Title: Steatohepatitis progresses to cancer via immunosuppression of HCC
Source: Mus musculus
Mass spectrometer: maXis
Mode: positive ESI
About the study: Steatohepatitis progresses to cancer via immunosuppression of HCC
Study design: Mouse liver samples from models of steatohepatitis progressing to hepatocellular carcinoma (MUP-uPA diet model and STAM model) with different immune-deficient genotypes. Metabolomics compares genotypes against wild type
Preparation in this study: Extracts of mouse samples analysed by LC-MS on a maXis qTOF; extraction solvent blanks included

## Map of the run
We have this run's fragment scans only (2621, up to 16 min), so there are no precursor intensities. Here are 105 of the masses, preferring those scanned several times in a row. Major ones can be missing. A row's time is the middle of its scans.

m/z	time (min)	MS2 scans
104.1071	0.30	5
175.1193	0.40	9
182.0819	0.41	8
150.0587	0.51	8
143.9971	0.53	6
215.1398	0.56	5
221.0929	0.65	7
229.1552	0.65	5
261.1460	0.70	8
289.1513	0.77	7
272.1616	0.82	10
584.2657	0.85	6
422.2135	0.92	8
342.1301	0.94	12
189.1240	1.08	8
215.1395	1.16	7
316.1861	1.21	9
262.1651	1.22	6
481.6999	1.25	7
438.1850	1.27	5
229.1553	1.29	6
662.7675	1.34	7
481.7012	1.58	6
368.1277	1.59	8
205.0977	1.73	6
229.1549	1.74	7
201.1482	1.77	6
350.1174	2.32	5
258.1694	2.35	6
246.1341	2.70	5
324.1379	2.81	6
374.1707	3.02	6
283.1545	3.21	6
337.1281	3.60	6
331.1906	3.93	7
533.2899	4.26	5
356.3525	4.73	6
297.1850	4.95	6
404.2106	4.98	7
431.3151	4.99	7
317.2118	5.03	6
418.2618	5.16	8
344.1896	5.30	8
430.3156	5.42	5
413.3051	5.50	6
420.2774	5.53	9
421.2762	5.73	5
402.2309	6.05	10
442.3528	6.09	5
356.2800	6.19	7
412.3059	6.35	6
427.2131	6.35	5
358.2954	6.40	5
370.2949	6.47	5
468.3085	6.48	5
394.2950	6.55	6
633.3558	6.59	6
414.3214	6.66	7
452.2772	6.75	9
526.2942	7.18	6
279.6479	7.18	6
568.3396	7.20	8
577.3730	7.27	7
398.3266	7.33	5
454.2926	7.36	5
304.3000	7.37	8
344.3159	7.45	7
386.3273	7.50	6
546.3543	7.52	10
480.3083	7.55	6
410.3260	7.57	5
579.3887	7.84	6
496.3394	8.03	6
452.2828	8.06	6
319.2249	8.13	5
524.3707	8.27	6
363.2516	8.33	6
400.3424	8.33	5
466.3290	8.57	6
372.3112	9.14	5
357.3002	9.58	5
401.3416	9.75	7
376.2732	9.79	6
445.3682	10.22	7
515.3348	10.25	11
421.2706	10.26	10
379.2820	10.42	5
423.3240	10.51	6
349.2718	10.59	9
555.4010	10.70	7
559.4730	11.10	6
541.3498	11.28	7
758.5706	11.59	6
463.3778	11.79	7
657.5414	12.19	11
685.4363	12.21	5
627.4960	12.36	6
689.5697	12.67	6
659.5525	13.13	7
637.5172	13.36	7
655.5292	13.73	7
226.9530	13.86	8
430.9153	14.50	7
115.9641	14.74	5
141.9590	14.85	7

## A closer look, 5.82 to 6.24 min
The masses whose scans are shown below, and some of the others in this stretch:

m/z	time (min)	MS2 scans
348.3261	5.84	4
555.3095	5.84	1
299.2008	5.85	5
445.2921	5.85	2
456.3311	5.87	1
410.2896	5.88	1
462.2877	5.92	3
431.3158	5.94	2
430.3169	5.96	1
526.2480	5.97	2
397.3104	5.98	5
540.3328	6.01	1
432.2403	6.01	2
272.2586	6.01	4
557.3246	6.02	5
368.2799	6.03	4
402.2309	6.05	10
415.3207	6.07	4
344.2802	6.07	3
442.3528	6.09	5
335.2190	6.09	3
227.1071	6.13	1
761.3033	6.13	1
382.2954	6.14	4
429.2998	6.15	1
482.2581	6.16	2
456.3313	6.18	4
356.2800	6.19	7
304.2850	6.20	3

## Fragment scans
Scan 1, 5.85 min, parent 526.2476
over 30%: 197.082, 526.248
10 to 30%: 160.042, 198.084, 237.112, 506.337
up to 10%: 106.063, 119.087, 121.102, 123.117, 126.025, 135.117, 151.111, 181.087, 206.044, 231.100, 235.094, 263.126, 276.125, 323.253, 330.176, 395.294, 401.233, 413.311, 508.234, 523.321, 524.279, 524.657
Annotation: Low-mass fragments fit 123.117 C9H15+, 121.102 C9H13+. Formula: undetermined. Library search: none.

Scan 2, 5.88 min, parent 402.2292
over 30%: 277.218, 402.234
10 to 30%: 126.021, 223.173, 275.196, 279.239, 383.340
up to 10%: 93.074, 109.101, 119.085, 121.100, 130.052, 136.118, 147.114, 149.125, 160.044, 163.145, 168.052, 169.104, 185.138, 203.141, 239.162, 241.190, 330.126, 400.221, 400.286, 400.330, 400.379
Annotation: Tentative composition C20H36NO5S+. A better scan would help confirm this.

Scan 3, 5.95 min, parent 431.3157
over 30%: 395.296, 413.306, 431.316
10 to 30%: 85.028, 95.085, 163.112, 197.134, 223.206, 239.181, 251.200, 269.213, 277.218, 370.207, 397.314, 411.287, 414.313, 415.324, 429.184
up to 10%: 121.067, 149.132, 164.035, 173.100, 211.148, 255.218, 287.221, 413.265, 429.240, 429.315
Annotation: Losses from the precursor: H2O to 413.306, 2 H2O to 395.296. Composition C27H43O4+; not identified further. A better scan would help confirm this.

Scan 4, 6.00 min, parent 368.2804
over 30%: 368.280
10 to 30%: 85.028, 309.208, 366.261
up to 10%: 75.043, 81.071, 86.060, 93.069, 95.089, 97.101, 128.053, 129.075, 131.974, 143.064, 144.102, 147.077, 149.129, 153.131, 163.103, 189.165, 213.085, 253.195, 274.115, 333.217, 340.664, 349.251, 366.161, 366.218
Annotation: Assigned ions: 309.208 C18H29O4+, 144.102 C7H14NO2+, 85.028 C4H5O2+. [M+H]+ of CAR 14:2, C21H37NO4 (rule-based lipid annotation).

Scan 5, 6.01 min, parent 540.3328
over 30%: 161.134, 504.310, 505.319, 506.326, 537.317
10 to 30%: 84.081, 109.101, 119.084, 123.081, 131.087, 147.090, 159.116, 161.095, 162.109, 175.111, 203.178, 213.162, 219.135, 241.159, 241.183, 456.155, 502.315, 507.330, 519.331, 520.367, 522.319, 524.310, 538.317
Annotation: Losses from the precursor: H2O to 522.319, 2 H2O to 504.310. Tentative composition C29H50NO6S+. A better scan would help confirm this.

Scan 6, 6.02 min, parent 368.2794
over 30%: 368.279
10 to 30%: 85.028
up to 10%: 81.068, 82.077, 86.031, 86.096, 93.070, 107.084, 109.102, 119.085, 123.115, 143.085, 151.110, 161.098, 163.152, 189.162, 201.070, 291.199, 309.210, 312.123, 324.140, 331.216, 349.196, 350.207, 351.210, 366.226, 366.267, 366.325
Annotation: Assigned product ions: 189.162 C14H21+, 151.110 C10H15O+, 119.085 C9H11+, 109.102 C8H13+, 93.070 C7H9+, 85.028 C4H5O2+. Composition C21H38NO4+; not identified further. Class: Fatty Acyls.

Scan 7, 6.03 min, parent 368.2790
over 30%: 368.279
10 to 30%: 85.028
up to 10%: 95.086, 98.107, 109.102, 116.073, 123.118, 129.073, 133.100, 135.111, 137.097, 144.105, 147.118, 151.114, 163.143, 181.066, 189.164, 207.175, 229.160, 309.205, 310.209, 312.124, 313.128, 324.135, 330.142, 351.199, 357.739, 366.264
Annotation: Peaks explained: 309.205 C18H29O4+, 207.175 C14H23O+, 133.100 C10H13+, 109.102 C8H13+, 95.086 C7H11+, 85.028 C4H5O2+. Composition C21H38NO4+; not identified further. Class: Fatty Acyls.

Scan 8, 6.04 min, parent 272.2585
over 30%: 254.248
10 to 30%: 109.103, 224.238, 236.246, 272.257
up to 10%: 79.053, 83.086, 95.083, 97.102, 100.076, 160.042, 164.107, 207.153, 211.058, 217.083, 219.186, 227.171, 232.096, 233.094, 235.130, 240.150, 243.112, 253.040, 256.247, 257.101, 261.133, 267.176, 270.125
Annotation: Composition C16H34NO2+; not identified further.

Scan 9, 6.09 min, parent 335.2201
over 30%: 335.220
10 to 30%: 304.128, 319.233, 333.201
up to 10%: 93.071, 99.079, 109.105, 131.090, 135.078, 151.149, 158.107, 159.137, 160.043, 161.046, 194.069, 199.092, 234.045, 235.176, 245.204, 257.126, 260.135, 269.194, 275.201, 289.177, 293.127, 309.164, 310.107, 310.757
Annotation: Losses from the precursor: C2H6O to 289.177. Composition C20H31O4+; not identified further. A better scan would help confirm this.

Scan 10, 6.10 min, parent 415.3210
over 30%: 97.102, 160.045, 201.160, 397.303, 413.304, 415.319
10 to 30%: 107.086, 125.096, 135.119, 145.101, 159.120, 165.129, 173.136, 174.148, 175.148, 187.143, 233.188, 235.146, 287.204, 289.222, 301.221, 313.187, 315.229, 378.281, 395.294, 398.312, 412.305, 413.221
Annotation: Assigned ions: 233.188 C16H25O+, 165.129 C11H17O+, 145.101 C11H13+, 125.096 C8H13O+, 107.086 C8H11+, 97.102 C7H13+. Tentative composition C27H43O3+. Some main peaks are unassigned, so the spectrum may be mixed.

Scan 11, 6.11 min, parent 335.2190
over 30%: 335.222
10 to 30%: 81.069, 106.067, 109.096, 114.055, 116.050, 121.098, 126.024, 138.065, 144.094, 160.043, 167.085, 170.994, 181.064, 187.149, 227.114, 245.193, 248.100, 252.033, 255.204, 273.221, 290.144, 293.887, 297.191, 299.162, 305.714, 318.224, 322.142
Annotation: Tentative composition C18H32NaO4+. A better scan would help confirm this. Some main peaks are unassigned, so the spectrum may be mixed.

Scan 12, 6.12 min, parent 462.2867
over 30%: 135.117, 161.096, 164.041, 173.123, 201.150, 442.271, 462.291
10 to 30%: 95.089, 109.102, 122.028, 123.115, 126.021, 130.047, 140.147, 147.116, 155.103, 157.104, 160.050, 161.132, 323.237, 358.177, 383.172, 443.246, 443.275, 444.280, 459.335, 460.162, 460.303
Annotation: Low-mass fragments fit 135.117 C10H15+, 109.102 C8H13+. Formula: undetermined. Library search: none.

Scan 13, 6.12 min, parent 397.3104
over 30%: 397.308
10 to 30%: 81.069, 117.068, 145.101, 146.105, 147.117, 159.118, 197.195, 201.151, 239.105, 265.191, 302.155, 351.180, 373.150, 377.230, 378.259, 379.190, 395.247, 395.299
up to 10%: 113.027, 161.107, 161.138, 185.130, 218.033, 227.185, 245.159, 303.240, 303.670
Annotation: Tentative composition C27H41O2+.

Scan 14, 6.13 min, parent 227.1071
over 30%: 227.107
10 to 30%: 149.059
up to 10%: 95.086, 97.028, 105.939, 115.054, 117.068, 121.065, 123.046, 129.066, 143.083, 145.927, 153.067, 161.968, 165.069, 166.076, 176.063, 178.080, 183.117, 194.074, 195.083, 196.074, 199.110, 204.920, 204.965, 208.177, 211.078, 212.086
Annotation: Fragments: 149.059 C9H9O2+, 121.065 C8H9O+. Composition C15H15O2+; not identified further.

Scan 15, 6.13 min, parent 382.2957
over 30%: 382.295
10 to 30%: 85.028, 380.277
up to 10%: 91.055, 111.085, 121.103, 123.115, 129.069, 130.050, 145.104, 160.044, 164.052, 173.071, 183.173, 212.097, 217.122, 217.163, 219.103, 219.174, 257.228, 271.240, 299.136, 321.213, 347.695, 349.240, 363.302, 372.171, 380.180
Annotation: Fragments: 271.240 C20H31+, 219.174 C15H23O+, 130.050 C5H8NO3+, 129.069 C10H9+, 123.115 C9H15+, 85.028 C4H5O2+. Tentative composition C22H40NO4+.

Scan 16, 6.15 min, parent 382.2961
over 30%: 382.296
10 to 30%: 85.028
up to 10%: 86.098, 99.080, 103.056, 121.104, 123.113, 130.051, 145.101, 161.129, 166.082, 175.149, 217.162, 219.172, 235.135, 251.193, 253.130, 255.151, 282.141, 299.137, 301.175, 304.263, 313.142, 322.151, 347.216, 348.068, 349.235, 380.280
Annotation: Assigned product ions: 175.149 C13H19+, 145.101 C11H13+, 130.051 C5H8NO3+, 85.028 C4H5O2+. Tentative composition C22H40NO4+.

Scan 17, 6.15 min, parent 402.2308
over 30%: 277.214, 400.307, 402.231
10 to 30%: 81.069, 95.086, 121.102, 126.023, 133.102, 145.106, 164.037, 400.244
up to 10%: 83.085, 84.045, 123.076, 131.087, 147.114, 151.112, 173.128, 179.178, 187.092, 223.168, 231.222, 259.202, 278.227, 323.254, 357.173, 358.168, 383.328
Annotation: Tentative composition C20H36NO5S+. A better scan would help confirm this.

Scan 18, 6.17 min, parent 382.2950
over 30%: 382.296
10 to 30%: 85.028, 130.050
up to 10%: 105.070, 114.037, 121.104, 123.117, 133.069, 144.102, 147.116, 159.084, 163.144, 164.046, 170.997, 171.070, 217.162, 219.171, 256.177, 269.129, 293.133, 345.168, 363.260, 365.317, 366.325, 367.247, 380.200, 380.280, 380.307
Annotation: Peaks explained: 147.116 C11H15+, 144.102 C7H14NO2+, 130.050 C5H8NO3+, 123.117 C9H15+, 105.070 C8H9+, 85.028 C4H5O2+. Tentative composition C22H40NO4+.

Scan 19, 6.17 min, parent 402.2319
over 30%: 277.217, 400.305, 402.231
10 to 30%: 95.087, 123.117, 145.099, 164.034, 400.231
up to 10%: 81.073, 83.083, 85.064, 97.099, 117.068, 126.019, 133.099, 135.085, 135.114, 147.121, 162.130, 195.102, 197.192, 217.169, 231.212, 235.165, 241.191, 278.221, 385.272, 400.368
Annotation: Tentatively the lipid FA 18:3;O amide of taurine (C20H35NO5S, [M+H]+). A better scan would help confirm this.

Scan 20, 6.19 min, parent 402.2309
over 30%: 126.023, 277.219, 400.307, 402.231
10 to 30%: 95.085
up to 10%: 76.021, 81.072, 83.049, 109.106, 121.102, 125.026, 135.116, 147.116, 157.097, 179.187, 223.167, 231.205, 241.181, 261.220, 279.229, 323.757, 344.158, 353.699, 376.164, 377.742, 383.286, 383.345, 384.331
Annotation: Tentative composition C20H36NO5S+. Class: Fatty Acyls. A better scan would help confirm this.

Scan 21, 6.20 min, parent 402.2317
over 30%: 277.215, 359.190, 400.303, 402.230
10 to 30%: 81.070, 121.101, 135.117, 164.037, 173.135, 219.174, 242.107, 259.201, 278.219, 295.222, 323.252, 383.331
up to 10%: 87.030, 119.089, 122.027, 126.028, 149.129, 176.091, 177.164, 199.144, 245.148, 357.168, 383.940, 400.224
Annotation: Tentative composition C20H36NO5S+. A better scan would help confirm this.

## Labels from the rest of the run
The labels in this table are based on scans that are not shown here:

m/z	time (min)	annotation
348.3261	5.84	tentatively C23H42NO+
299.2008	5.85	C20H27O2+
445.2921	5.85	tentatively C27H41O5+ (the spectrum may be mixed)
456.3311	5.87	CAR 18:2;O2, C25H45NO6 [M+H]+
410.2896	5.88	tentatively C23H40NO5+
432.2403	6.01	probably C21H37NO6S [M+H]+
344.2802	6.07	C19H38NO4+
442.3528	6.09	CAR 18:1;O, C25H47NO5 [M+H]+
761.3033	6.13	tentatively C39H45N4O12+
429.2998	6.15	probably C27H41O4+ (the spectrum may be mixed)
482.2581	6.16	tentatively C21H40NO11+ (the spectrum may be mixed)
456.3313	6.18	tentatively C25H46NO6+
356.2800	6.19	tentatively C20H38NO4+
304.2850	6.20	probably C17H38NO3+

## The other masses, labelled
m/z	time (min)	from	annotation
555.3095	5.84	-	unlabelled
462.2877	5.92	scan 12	unlabelled
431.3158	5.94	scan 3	probably C27H43O4+
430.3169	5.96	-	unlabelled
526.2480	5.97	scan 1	unlabelled
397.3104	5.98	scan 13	tentatively C27H41O2+
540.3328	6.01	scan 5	tentatively C29H50NO6S+
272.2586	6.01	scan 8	C16H34NO2+
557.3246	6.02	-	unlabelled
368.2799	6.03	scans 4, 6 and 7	CAR 14:2, C21H37NO4 [M+H]+
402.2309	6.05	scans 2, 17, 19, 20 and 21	tentatively FA 18:3;O amide of taurine, C20H35NO5S [M+H]+
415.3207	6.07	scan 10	tentatively C27H43O3+ (the spectrum may be mixed)
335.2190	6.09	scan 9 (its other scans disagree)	probably C20H31O4+
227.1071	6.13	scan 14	C15H15O2+
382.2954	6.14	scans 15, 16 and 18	tentatively C22H40NO4+